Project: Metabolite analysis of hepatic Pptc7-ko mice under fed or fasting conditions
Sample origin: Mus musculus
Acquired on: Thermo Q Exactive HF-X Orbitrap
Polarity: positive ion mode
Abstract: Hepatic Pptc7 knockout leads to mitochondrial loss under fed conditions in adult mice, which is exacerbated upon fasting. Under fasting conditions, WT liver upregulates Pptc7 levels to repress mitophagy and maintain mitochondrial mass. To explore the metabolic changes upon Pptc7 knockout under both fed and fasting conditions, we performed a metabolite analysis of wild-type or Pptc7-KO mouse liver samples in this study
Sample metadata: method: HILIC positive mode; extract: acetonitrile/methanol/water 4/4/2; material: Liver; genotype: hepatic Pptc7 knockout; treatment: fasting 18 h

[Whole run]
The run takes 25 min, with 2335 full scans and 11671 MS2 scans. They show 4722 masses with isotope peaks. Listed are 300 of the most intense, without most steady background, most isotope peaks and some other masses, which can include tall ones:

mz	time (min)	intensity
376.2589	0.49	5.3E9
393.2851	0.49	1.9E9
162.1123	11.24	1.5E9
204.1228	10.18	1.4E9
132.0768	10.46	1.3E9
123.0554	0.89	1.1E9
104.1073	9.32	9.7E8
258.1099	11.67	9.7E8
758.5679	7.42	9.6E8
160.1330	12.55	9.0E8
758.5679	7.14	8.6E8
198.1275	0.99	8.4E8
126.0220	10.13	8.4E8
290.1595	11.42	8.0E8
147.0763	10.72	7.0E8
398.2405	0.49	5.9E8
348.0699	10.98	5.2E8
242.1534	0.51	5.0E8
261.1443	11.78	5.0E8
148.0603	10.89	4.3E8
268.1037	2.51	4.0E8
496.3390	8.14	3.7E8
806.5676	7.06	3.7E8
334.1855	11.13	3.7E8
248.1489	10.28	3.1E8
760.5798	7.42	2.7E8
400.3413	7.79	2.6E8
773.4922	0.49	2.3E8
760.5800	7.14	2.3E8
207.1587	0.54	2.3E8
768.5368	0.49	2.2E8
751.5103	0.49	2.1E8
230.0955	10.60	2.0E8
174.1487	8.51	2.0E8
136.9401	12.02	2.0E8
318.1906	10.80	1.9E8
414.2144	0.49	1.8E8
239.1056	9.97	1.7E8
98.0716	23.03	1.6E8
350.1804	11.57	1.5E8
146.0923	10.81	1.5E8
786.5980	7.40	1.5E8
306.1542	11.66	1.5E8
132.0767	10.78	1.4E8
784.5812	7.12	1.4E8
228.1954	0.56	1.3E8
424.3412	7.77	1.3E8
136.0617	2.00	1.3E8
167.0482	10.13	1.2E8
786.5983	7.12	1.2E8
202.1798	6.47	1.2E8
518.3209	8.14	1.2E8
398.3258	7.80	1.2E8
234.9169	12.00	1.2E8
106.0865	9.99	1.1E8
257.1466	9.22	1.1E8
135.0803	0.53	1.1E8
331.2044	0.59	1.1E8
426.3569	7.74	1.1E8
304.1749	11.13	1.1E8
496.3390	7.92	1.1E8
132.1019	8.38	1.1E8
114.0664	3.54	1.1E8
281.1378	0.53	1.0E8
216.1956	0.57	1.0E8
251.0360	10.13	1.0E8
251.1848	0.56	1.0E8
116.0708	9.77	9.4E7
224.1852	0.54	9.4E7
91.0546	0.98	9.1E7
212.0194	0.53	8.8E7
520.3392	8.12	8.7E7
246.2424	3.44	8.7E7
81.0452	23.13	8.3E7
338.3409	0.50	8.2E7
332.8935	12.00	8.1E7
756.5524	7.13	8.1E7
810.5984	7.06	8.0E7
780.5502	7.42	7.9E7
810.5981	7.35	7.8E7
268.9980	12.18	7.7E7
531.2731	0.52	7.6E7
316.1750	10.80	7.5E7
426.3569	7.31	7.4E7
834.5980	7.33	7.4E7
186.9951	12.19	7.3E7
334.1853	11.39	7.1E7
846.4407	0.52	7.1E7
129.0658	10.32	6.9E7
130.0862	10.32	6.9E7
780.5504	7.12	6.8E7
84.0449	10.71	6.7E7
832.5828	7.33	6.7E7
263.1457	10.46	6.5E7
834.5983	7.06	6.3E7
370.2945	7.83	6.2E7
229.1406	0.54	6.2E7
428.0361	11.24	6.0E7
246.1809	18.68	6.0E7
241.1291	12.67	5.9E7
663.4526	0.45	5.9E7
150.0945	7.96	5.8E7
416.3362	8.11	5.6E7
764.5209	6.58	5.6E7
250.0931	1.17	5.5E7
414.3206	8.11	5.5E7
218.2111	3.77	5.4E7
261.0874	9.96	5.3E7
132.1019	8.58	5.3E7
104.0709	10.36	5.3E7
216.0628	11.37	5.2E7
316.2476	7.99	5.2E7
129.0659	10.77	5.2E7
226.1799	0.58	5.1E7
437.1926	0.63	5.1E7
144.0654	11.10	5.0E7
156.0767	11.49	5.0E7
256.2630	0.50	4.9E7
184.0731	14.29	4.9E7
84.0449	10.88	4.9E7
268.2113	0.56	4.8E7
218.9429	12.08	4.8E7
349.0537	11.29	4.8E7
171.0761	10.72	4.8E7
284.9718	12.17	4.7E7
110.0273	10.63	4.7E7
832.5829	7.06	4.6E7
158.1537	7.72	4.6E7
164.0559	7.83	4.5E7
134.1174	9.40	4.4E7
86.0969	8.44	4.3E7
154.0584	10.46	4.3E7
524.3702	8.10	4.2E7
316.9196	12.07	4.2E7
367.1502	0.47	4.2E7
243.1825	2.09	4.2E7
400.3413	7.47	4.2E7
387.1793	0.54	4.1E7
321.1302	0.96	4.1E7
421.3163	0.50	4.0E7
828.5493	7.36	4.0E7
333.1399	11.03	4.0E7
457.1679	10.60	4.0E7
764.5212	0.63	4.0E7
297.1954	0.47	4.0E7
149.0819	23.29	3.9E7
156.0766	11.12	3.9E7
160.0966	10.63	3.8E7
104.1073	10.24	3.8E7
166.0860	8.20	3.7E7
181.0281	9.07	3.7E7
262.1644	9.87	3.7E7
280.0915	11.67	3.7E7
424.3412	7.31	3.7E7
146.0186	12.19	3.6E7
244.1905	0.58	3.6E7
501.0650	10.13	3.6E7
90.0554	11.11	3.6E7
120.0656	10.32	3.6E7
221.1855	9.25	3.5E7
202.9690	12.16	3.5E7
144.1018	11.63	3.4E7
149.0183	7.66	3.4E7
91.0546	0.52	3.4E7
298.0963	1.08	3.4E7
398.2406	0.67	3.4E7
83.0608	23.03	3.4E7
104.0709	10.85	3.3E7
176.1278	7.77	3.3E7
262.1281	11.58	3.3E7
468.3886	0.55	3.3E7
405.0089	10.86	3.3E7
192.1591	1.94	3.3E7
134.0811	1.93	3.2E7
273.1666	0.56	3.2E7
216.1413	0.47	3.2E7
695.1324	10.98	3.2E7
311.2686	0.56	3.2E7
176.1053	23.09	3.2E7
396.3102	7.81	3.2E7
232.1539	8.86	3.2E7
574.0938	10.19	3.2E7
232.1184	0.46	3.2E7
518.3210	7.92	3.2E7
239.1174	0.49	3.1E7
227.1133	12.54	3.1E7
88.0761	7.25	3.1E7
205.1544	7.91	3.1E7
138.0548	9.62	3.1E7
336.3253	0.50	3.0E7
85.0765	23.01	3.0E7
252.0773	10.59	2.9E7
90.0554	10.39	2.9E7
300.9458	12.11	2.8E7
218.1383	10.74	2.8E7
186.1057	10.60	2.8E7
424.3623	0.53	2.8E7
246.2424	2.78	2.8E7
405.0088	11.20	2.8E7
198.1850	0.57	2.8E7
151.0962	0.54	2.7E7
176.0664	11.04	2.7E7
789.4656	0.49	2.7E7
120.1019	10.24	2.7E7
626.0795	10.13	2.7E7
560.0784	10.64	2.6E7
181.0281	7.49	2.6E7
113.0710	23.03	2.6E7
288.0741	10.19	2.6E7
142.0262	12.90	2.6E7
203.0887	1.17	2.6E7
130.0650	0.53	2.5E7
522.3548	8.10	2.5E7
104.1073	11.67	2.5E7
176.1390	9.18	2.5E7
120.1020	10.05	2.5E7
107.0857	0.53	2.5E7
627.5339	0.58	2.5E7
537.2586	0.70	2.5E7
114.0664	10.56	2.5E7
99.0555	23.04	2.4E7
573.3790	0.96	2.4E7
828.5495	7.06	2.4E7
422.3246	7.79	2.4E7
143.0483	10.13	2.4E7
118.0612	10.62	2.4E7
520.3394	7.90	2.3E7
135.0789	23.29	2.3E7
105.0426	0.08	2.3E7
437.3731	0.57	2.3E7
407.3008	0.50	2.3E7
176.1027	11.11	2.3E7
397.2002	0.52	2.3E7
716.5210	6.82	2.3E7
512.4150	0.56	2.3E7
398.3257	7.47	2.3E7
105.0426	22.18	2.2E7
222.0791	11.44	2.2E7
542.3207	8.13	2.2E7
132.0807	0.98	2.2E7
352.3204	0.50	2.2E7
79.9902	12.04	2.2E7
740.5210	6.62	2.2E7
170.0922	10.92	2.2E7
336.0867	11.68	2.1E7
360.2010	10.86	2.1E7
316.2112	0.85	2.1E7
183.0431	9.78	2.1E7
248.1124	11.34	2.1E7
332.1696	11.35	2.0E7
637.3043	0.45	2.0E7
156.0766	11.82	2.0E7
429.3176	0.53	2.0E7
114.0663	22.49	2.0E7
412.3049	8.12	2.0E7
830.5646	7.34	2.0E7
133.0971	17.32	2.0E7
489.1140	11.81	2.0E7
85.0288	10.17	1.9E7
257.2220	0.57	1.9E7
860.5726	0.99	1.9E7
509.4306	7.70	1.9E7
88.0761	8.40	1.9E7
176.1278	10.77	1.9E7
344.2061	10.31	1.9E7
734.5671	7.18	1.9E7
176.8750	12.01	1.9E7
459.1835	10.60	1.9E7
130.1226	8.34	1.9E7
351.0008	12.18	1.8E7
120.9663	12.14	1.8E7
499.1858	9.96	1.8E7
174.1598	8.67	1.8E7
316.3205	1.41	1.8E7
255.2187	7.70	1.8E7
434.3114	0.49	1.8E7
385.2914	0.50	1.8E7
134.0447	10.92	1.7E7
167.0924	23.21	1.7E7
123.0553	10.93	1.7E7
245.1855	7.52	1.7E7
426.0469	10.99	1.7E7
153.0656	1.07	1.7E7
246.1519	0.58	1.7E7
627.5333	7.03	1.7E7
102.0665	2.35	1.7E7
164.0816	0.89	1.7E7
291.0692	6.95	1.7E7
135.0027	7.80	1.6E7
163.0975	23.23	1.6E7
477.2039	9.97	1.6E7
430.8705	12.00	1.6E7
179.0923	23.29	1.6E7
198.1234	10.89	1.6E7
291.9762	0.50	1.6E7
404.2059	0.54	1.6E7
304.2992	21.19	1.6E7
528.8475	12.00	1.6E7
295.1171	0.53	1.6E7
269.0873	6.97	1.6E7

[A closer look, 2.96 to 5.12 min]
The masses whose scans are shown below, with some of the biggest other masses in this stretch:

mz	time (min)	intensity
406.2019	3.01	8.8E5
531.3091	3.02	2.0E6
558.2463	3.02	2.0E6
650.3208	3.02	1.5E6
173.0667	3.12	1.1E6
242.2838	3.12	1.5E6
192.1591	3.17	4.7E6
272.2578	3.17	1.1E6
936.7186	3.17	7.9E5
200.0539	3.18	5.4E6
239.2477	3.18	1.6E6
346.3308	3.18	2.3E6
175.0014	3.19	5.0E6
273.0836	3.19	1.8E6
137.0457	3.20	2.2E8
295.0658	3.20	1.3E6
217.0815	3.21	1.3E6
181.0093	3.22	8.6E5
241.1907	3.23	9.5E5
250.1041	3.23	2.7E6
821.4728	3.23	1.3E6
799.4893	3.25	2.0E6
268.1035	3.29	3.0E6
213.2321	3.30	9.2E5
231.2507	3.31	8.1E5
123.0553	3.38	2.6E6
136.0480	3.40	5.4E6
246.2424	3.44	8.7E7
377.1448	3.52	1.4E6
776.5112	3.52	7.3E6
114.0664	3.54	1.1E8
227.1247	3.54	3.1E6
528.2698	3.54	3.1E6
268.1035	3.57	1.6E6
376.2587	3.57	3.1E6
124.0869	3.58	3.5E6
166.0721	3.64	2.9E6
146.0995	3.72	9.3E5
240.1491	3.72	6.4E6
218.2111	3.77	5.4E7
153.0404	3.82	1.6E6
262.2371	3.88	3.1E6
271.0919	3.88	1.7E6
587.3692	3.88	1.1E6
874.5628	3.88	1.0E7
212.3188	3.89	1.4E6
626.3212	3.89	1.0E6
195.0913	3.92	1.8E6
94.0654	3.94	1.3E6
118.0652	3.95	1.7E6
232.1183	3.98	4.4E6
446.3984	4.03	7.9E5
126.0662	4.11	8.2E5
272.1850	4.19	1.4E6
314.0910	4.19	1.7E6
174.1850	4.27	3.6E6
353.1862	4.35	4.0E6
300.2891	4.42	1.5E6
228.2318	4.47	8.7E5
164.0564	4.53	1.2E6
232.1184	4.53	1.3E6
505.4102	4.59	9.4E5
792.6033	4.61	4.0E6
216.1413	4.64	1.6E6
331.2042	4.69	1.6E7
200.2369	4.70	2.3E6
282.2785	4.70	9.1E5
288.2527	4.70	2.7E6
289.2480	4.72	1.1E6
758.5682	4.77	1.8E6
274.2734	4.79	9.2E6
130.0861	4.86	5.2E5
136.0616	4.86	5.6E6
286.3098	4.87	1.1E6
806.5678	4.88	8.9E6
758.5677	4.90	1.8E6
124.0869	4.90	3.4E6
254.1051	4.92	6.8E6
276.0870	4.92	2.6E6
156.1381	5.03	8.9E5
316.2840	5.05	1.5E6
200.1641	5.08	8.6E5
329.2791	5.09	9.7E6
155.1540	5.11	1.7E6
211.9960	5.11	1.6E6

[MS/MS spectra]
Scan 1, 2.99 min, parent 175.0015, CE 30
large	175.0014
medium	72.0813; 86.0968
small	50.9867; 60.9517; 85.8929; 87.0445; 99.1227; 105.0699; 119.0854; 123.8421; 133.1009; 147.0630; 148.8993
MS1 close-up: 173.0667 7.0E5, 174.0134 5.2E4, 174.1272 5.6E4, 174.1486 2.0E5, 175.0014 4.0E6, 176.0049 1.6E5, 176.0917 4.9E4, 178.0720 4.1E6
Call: Ion formula C5H4KN4O+; adduct and structure open. This ion alone may not settle the call.

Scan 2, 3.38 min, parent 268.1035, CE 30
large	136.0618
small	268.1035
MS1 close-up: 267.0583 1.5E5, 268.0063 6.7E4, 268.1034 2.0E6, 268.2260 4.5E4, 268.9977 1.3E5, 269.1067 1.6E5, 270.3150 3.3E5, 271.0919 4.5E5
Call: [M+H]+ of C10H13N5O4; best candidate, uncertain: Adenosine, Nc1ncnc2c1ncn2C1OC(CO)C(O)C1O. (p = 0.68).
Peak formulas, by exact mass: 268.1035: C10H14N5O4+ (precursor) | 136.0618: C5H6N5+
Possible structures for C10H13N5O4 [M+H]+ (probability): Adenosine, Nc1ncnc2c1ncn2C1OC(CO)C(O)C1O (68%) | not listed (32%)

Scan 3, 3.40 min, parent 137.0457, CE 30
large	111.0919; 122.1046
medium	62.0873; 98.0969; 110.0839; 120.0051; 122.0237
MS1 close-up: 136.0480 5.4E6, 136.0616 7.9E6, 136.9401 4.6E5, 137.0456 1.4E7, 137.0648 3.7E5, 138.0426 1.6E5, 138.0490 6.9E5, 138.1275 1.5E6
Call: This mass peaks at the same time as that of scan 1, and together they fit one molecule, C5H4N4O, as [M+K]+ there and [M+H]+ here. The ion is then C5H5N4O+.

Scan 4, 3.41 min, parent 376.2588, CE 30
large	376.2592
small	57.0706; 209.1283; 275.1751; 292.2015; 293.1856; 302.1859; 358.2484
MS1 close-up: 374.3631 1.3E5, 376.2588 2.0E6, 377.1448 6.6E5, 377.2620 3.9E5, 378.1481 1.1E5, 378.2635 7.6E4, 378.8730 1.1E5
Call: Likely CC(C)(C)C(=O)Nc1cc(NC(=O)C(C)(C)C)cc(NC(=O)C(C)(C)C)c1 (C21H33N3O3, [M+H]+). (p = 0.76). Likely class: Benzene and substituted derivatives.
Peak formulas, by exact mass: 376.2592: C21H34N3O3+ (precursor) | 358.2484: C21H32N3O2+ | 302.1859: C17H24N3O2+ | 293.1856: C16H25N2O3+ | 292.2015: C16H26N3O2+ (piece *Nc1cc(NC(=O)C(C)(C)C)cc(NC(=O)C(C)(C)C)c1) | 275.1751: C16H23N2O2+ (piece *c1cc(NC(=O)C(C)(C)C)cc(NC(=O)C(C)(C)C)c1) | 209.1283: C11H17N2O2+ | 57.0706: C4H9+ (piece *C(C)(C)C)
Possible structures for C21H33N3O3 [M+H]+ (probability): CC(C)(C)C(=O)Nc1cc(NC(=O)C(C)(C)C)cc(NC(=O)C(C)(C)C)c1 (76%) | not listed (24%)

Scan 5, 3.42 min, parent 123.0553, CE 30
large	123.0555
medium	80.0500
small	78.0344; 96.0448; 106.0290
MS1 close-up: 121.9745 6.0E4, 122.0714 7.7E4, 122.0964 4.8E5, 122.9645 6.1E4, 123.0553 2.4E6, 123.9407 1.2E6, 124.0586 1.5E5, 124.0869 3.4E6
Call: [M+H]+ of C6H6N2O; probably Nicotinamide, NC(=O)c1cccnc1 or a near isomer. (p = 0.72). Likely class: Pyridines and derivatives.
Peak formulas, by exact mass: 123.0555: C6H7N2O+ (precursor) | 106.0290: C6H4NO+ | 96.0448: C5H6NO+ | 80.0500: C5H6N+ | 78.0344: C5H4N+
Possible structures for C6H6N2O [M+H]+ (probability): Nicotinamide, NC(=O)c1cccnc1 (45%) | not listed (55%)

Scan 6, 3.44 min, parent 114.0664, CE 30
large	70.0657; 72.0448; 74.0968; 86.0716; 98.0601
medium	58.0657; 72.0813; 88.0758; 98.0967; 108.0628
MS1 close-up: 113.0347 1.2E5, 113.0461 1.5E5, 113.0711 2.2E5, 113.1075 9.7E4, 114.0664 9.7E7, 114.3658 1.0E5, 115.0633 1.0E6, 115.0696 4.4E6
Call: Tentative composition C4H8N3O+. Possibly formed in the source.

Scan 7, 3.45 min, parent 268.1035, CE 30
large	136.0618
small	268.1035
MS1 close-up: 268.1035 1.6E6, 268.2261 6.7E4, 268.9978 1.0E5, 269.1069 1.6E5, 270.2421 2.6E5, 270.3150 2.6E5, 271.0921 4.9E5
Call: [M+H]+ of C10H13N5O4; best candidate, uncertain: Adenosine, Nc1ncnc2c1ncn2C1OC(CO)C(O)C1O. A better scan would help confirm this. (p = 0.63).
Peak formulas, by exact mass: 268.1035: C10H14N5O4+ (precursor) | 136.0618: C5H6N5+
Possible structures for C10H13N5O4 [M+H]+ (probability): Adenosine, Nc1ncnc2c1ncn2C1OC(CO)C(O)C1O (63%) | not listed (37%)

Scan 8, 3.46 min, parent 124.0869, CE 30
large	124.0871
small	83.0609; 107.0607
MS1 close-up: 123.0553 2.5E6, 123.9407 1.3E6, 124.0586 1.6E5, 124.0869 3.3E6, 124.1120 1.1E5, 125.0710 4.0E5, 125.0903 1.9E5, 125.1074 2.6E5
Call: Ion formula C6H10N3+; adduct and structure open. A better scan would help confirm this. (p = 0.98).
Peak formulas, by exact mass: 124.0871: C6H10N3+ (precursor) | 107.0607: C6H7N2+ | 83.0609: C4H7N2+

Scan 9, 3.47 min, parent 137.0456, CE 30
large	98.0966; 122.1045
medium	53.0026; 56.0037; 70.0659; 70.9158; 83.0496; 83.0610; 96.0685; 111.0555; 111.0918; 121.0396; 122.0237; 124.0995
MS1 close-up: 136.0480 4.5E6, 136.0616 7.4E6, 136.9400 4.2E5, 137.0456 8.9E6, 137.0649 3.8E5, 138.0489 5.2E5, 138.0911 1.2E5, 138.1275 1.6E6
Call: This mass peaks at the same time as that of scan 1, and together they fit one molecule, C5H4N4O, as [M+K]+ there and [M+H]+ here. The ion is then C5H5N4O+.

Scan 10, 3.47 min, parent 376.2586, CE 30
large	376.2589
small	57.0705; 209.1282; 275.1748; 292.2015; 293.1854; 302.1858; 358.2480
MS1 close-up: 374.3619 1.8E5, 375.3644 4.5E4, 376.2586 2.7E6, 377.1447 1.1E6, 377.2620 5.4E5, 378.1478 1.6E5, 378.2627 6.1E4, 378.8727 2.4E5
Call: Likely CC(C)(C)C(=O)Nc1cc(NC(=O)C(C)(C)C)cc(NC(=O)C(C)(C)C)c1 (C21H33N3O3, [M+H]+). (p = 0.76).
Peak formulas, by exact mass: 376.2589: C21H34N3O3+ (precursor) | 358.2480: C21H32N3O2+ | 302.1858: C17H24N3O2+ | 293.1854: C16H25N2O3+ | 292.2015: C16H26N3O2+ (piece *Nc1cc(NC(=O)C(C)(C)C)cc(NC(=O)C(C)(C)C)c1) | 275.1748: C16H23N2O2+ (piece *c1cc(NC(=O)C(C)(C)C)cc(NC(=O)C(C)(C)C)c1) | 209.1282: C11H17N2O2+ | 57.0705: C4H9+ (piece *C(C)(C)C)
Possible structures for C21H33N3O3 [M+H]+ (probability): CC(C)(C)C(=O)Nc1cc(NC(=O)C(C)(C)C)cc(NC(=O)C(C)(C)C)c1 (76%) | not listed (24%)

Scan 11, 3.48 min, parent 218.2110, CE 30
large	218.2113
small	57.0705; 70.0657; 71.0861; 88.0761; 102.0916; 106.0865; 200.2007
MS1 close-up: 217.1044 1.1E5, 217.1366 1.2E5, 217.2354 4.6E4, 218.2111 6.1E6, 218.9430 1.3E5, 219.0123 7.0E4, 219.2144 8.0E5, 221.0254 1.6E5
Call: [M+H]+ of C12H27NO2; best candidate, uncertain: 2-[2-hydroxyethyl(octyl)amino]ethanol, CCCCCCCCN(CCO)CCO. (p = 0.59).
Peak formulas, by exact mass: 218.2113: C12H28NO2+ (precursor) | 200.2007: C12H26NO+ | 106.0865: C4H12NO2+ | 102.0916: C5H12NO+ | 88.0761: C4H10NO+ | 71.0861: C5H11+ | 70.0657: C4H8N+ | 57.0705: C4H9+
Possible structures (probability): 2-[2-hydroxyethyl(octyl)amino]ethanol, CCCCCCCCN(CCO)CCO as [M+H]+ (59%) | Dodecanoic acid, CCCCCCCCCCCC(=O)O as [M+NH4]+ (7%) | not listed (34%)

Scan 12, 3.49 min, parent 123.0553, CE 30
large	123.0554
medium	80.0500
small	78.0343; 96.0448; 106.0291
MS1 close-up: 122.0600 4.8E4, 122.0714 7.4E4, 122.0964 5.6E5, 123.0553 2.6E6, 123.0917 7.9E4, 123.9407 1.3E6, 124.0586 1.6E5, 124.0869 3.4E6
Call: [M+H]+ of C6H6N2O; probably Nicotinamide, NC(=O)c1cccnc1 or a near isomer. (p = 0.72). Likely class: Pyridines and derivatives.
Peak formulas, by exact mass: 123.0554: C6H7N2O+ (precursor) | 106.0291: C6H4NO+ | 96.0448: C5H6NO+ | 80.0500: C5H6N+ | 78.0343: C5H4N+
Possible structures for C6H6N2O [M+H]+ (probability): Nicotinamide, NC(=O)c1cccnc1 (45%) | not listed (55%)

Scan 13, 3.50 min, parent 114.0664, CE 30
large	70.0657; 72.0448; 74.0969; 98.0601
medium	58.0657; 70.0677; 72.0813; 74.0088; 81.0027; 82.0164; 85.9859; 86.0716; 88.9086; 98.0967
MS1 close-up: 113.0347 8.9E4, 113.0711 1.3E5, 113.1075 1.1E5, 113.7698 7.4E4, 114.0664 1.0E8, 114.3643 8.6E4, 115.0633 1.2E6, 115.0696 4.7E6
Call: Tentative composition C4H8N3O+. Possibly formed in the source. Some main peaks are unassigned, so the spectrum may be mixed.

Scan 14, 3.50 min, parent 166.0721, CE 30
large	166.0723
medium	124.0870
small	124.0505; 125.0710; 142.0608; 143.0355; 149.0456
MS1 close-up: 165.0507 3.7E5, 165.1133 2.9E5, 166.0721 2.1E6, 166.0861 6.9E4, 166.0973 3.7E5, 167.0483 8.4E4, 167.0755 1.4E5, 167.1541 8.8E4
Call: Tentative composition C6H8N5O+.

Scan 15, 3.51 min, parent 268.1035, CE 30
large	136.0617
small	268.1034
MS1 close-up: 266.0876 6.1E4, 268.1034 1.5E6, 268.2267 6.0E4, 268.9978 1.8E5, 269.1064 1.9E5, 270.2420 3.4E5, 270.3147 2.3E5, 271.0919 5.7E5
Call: [M+H]+ of C10H13N5O4; best candidate, uncertain: Adenosine, Nc1ncnc2c1ncn2C1OC(CO)C(O)C1O. A better scan would help confirm this. (p = 0.63).
Peak formulas, by exact mass: 268.1034: C10H14N5O4+ (precursor) | 136.0617: C5H6N5+
Possible structures for C10H13N5O4 [M+H]+ (probability): Adenosine, Nc1ncnc2c1ncn2C1OC(CO)C(O)C1O (63%) | not listed (37%)

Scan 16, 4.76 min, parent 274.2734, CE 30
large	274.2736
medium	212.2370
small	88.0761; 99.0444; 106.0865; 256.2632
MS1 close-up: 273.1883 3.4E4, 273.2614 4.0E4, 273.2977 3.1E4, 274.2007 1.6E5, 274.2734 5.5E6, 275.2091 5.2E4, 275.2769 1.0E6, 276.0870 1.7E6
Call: Ion formula C16H36NO2+; adduct and structure open. (p = 1.00).
Peak formulas, by exact mass: 274.2736: C16H36NO2+ (precursor) | 256.2632: C16H34NO+ | 212.2370: C14H30N+ | 106.0865: C4H12NO2+ | 88.0761: C4H10NO+

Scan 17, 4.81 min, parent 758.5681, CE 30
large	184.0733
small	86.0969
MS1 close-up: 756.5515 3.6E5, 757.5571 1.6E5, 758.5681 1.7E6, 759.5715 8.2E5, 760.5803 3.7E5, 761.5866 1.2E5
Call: Lipid PC 34:2 (C42H80NO8P, [M+H]+); chains and positions are not fixed. (p = 0.99).
Peak formulas, by exact mass: 184.0733: C5H15NO4P+ | 86.0969: C5H12N+

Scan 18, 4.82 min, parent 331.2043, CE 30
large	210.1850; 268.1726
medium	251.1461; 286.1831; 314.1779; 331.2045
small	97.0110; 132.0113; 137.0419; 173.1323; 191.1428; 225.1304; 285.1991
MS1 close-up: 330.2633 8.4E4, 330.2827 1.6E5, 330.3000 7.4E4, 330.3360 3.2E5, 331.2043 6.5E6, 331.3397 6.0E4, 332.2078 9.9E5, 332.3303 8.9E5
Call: Ion formula C16H31N2O3S+; adduct and structure open. (p = 0.96).
Peak formulas, by exact mass: 331.2045: C16H31N2O3S+ (precursor) | 314.1779: C16H28NO3S+ | 286.1831: C15H28NO2S+ | 285.1991: C15H29N2OS+ | 268.1726: C15H26NOS+ | 251.1461: C15H23OS+ | 225.1304: C13H21OS+ | 210.1850: C13H24NO+ | 173.1323: C13H17+ | 137.0419: C8H9S+ | 132.0113: C4H6NO2S+ | 97.0110: C5H5S+

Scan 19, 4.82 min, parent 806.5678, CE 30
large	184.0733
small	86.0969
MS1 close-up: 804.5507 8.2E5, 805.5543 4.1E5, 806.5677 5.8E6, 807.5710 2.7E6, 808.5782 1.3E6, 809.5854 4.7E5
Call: Lipid PC 38:6 (C46H80NO8P, [M+H]+); chains and positions are not fixed. (p = 0.97).
Peak formulas, by exact mass: 184.0733: C5H15NO4P+ | 86.0969: C5H12N+

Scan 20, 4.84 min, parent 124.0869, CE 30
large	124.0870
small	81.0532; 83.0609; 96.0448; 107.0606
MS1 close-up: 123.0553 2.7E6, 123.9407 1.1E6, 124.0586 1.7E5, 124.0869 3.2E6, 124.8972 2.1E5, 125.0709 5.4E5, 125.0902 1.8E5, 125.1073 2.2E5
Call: Ion formula C6H10N3+; adduct and structure open. (p = 1.00).
Peak formulas, by exact mass: 124.0870: C6H10N3+ (precursor) | 107.0606: C6H7N2+ | 83.0609: C4H7N2+

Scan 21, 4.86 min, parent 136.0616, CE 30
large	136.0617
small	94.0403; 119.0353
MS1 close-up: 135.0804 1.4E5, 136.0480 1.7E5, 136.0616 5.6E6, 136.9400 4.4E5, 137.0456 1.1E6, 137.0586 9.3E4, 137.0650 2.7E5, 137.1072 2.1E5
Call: Ion formula C5H6N5+; adduct and structure open. Possibly formed in the source. (p = 1.00).
Peak formulas, by exact mass: 136.0617: C5H6N5+ (precursor) | 119.0353: C5H3N4+ | 94.0403: C4H4N3+

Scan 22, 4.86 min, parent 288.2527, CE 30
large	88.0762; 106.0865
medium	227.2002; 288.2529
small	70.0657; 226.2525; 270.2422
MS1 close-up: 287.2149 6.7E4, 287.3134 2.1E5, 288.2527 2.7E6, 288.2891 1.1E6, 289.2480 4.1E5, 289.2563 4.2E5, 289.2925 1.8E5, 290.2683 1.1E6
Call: Lauryl diethanolamide, C16H33NO3, [M+H]+, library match (level 2). SMILES CCCCCCCCCCCC(=O)N(CCO)CCO Chain, branch and double-bond positions are not determined.
Peak formulas, by exact mass: 288.2529: C16H34NO3+ (precursor) | 270.2422: C16H32NO2+ | 227.2002: C14H27O2+ | 106.0865: C4H12NO2+ | 88.0762: C4H10NO+ | 70.0657: C4H8N+

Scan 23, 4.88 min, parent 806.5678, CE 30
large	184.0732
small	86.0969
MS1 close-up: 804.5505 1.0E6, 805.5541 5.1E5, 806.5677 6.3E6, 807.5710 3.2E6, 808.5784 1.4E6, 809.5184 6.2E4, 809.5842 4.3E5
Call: Lipid PC 38:6 (C46H80NO8P, [M+H]+); chains and positions are not fixed. (p = 0.97).
Peak formulas, by exact mass: 184.0732: C5H15NO4P+ | 86.0969: C5H12N+

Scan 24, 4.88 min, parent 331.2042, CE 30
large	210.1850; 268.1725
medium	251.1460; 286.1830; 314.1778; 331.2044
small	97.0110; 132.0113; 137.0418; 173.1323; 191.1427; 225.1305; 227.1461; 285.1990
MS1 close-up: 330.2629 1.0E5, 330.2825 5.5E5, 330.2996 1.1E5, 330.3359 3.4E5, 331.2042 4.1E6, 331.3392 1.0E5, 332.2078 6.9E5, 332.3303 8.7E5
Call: Ion formula C16H31N2O3S+; adduct and structure open. (p = 0.96).
Peak formulas, by exact mass: 331.2044: C16H31N2O3S+ (precursor) | 314.1778: C16H28NO3S+ | 286.1830: C15H28NO2S+ | 285.1990: C15H29N2OS+ | 268.1725: C15H26NOS+ | 251.1460: C15H23OS+ | 225.1305: C13H21OS+ | 210.1850: C13H24NO+ | 173.1323: C13H17+ | 137.0418: C8H9S+ | 132.0113: C4H6NO2S+ | 97.0110: C5H5S+

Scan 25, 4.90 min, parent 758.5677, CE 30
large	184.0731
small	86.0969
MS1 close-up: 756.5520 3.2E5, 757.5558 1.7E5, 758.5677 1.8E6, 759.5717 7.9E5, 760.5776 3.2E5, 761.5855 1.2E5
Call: Lipid PC 34:2 (C42H80NO8P, [M+H]+); chains and positions are not fixed. (p = 0.99).
Peak formulas, by exact mass: 184.0731: C5H15NO4P+ | 86.0969: C5H12N+

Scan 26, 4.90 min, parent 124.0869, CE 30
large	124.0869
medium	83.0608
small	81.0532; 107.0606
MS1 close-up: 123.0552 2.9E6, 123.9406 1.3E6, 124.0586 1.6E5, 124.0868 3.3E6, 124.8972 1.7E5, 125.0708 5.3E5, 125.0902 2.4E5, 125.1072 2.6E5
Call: Ion formula C6H10N3+; adduct and structure open. (p = 1.00).
Peak formulas, by exact mass: 124.0869: C6H10N3+ (precursor) | 107.0606: C6H7N2+ | 83.0608: C4H7N2+

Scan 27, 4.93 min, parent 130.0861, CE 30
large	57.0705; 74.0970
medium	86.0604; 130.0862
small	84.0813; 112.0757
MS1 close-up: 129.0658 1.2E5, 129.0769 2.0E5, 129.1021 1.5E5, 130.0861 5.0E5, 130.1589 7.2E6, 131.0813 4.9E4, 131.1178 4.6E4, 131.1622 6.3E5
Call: Likely formula C6H11NO2 ([M+H]+, ion C6H12NO2+). (p = 0.94).
Peak formulas, by exact mass: 130.0862: C6H12NO2+ (precursor) | 86.0604: C4H8NO+ | 74.0970: C4H12N+ | 57.0705: C4H9+
Possible structures for C6H11NO2 [M+H]+ (probability): Pipecolic acid, O=C(O)C1CCCCN1 (21%) | N-(2-methylpropyl)-2-oxoacetamide, CC(C)CNC(=O)C=O (4%) | not listed (75%)

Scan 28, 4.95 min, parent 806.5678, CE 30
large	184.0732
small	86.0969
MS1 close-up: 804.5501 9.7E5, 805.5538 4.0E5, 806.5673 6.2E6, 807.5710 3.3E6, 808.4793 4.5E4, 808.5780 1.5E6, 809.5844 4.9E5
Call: Lipid PC 38:6 (C46H80NO8P, [M+H]+); chains and positions are not fixed. (p = 0.97).
Peak formulas, by exact mass: 184.0732: C5H15NO4P+ | 86.0969: C5H12N+

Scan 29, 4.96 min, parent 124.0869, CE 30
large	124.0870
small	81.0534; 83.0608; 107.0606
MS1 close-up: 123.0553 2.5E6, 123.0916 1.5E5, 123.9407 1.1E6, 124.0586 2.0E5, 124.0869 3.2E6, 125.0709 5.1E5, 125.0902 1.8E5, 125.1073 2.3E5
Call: Ion formula C6H10N3+; adduct and structure open. (p = 1.00).
Peak formulas, by exact mass: 124.0870: C6H10N3+ (precursor) | 107.0606: C6H7N2+ | 83.0608: C4H7N2+

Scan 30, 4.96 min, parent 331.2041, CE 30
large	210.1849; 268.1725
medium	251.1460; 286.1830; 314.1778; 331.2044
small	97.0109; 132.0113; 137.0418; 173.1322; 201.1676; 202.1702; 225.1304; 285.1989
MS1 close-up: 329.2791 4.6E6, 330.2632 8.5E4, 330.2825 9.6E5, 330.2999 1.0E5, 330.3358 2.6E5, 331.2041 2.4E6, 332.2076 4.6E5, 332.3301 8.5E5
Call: Ion formula C16H31N2O3S+; adduct and structure open. (p = 0.96). Likely class: Carboxylic acids and derivatives.
Peak formulas, by exact mass: 331.2044: C16H31N2O3S+ (precursor) | 314.1778: C16H28NO3S+ | 286.1830: C15H28NO2S+ | 285.1989: C15H29N2OS+ | 268.1725: C15H26NOS+ | 251.1460: C15H23OS+ | 225.1304: C13H21OS+ | 210.1849: C13H24NO+ | 201.1676: C12H25S+ | 173.1322: C13H17+ | 137.0418: C8H9S+ | 132.0113: C4H6NO2S+ | 97.0109: C5H5S+

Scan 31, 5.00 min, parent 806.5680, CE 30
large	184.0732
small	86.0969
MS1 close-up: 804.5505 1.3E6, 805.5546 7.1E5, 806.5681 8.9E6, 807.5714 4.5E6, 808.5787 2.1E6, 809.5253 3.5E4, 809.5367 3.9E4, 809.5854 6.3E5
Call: Lipid PC 38:6 (C46H80NO8P, [M+H]+); chains and positions are not fixed. (p = 0.97).
Peak formulas, by exact mass: 184.0732: C5H15NO4P+ | 86.0969: C5H12N+

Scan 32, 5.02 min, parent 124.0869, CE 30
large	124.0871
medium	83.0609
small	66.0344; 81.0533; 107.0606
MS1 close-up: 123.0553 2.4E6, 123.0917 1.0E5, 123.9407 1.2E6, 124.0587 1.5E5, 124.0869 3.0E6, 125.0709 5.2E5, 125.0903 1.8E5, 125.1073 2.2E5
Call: Ion formula C6H10N3+; adduct and structure open. (p = 0.99).
Peak formulas, by exact mass: 124.0871: C6H10N3+ (precursor) | 107.0606: C6H7N2+ | 83.0609: C4H7N2+ | 66.0344: C4H4N+

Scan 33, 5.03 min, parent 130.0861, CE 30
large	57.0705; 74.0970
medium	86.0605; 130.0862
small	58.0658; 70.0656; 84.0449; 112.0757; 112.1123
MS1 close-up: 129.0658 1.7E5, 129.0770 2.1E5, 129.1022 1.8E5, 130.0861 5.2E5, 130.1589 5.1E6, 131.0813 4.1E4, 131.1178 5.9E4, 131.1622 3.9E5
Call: Likely formula C6H11NO2 ([M+H]+, ion C6H12NO2+). (p = 0.93).
Peak formulas, by exact mass: 130.0862: C6H12NO2+ (precursor) | 86.0605: C4H8NO+ | 74.0970: C4H12N+ | 70.0656: C4H8N+ | 57.0705: C4H9+
Possible structures for C6H11NO2 [M+H]+ (probability): Pipecolic acid, O=C(O)C1CCCCN1 (20%) | N-(2-methylpropyl)-2-oxoacetamide, CC(C)CNC(=O)C=O (4%) | not listed (76%)

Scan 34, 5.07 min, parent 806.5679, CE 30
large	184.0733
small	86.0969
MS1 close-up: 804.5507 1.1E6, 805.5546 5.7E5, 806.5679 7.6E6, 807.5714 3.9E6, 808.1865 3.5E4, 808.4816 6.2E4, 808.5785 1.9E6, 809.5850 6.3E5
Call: Lipid PC 38:6 (C46H80NO8P, [M+H]+); chains and positions are not fixed. (p = 0.97).
Peak formulas, by exact mass: 184.0733: C5H15NO4P+ | 86.0969: C5H12N+

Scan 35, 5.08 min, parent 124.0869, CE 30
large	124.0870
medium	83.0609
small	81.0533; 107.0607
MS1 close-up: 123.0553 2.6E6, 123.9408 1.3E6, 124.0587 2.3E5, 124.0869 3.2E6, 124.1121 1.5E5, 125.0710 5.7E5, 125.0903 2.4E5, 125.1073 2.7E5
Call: Ion formula C6H10N3+; adduct and structure open. (p = 1.00).
Peak formulas, by exact mass: 124.0870: C6H10N3+ (precursor) | 107.0607: C6H7N2+ | 83.0609: C4H7N2+

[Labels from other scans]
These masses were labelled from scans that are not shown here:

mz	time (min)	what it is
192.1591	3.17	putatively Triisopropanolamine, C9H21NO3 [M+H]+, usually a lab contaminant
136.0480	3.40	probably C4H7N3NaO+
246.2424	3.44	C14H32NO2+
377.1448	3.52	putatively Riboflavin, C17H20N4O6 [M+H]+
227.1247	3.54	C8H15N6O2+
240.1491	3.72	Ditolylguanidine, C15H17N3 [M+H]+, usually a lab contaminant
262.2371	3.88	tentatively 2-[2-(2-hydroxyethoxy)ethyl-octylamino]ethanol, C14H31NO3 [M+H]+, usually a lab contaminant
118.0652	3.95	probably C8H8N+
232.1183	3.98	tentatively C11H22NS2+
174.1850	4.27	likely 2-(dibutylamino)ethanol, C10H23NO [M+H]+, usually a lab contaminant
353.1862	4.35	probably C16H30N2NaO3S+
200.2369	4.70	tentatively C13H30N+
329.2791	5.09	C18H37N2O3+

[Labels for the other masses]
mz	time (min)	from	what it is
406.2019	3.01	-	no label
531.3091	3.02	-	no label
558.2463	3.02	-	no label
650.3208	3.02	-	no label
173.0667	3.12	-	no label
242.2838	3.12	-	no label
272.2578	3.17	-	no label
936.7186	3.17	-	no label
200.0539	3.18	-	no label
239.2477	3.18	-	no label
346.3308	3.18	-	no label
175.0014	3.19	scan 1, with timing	probably [M+K]+ of the molecule that gives 137.0457 (C5H4N4O)
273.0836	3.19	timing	probably [2M+H]+ of the molecule that gives 137.0457 (C5H4N4O)
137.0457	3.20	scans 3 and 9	probably C5H5N4O+ (the spectrum may be mixed), which with 175.0014, 181.0093, 273.0836 and 295.0658 fits [M+H]+ of C5H4N4O
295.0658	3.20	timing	probably [2M+Na]+ of the molecule that gives 137.0457 (C5H4N4O)
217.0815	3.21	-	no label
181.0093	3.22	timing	probably [M+2Na-H]+ of the molecule that gives 137.0457 (C5H4N4O)
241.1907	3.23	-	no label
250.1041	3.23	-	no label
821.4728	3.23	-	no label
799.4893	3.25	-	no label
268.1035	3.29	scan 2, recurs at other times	tentatively Adenosine, C10H13N5O4 [M+H]+ (perhaps background, or a peak's tail)
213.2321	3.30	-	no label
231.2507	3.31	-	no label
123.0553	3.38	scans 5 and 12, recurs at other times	likely Nicotinamide or an isomer, C6H6N2O [M+H]+ (perhaps background, or a peak's tail)
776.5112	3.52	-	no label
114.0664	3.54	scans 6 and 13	tentatively C4H8N3O+
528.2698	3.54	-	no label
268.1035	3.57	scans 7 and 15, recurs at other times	tentatively Adenosine, C10H13N5O4 [M+H]+ (perhaps background, or a peak's tail)
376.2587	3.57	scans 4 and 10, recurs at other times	likely CC(C)(C)C(=O)Nc1cc(NC(=O)C(C)(C)C)cc(NC(=O)C(C)(C)C)c1, C21H33N3O3 [M+H]+, usually a lab contaminant (perhaps background, or a peak's tail)
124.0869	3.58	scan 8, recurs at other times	probably C6H10N3+ (perhaps background, or a peak's tail)
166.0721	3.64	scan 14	tentatively C6H8N5O+
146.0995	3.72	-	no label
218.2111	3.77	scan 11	tentatively 2-[2-hydroxyethyl(octyl)amino]ethanol, C12H27NO2 [M+H]+, usually a lab contaminant
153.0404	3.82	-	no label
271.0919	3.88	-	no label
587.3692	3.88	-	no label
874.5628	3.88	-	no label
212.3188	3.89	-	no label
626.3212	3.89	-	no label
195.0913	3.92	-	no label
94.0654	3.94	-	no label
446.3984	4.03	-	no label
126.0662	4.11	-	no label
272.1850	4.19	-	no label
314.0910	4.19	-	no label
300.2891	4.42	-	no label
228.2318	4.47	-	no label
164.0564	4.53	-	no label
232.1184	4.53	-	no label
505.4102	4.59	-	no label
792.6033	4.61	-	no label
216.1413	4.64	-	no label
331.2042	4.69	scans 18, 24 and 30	C16H31N2O3S+
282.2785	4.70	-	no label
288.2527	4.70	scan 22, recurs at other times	putatively Lauryl diethanolamide or an isomer, C16H33NO3 [M+H]+, usually a lab contaminant (perhaps background, or a peak's tail)
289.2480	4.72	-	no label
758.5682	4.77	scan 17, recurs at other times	PC 34:2, C42H80NO8P [M+H]+ (perhaps background, or a peak's tail)
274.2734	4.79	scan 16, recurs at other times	C16H36NO2+ (perhaps background, or a peak's tail)
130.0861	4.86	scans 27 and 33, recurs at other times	probably C6H11NO2 [M+H]+ (perhaps background, or a peak's tail)
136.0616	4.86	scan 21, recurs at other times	C5H6N5+ (perhaps background, or a peak's tail)
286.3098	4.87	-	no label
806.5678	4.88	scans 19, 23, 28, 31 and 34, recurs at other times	PC 38:6, C46H80NO8P [M+H]+ (perhaps background, or a peak's tail)
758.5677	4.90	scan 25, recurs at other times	PC 34:2, C42H80NO8P [M+H]+ (perhaps background, or a peak's tail)
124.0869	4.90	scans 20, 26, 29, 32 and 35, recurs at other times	C6H10N3+ (perhaps background, or a peak's tail)
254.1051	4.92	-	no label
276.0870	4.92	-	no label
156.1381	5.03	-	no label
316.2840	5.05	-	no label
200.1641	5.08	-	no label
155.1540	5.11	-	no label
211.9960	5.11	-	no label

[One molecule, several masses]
- At 3.20 min, 5 masses probably come from one molecule, C5H4N4O: 137.0457 [M+H]+, 175.0014 [M+K]+, 181.0093 [M+2Na-H]+, 273.0836 [2M+H]+ and 295.0658 [2M+Na]+.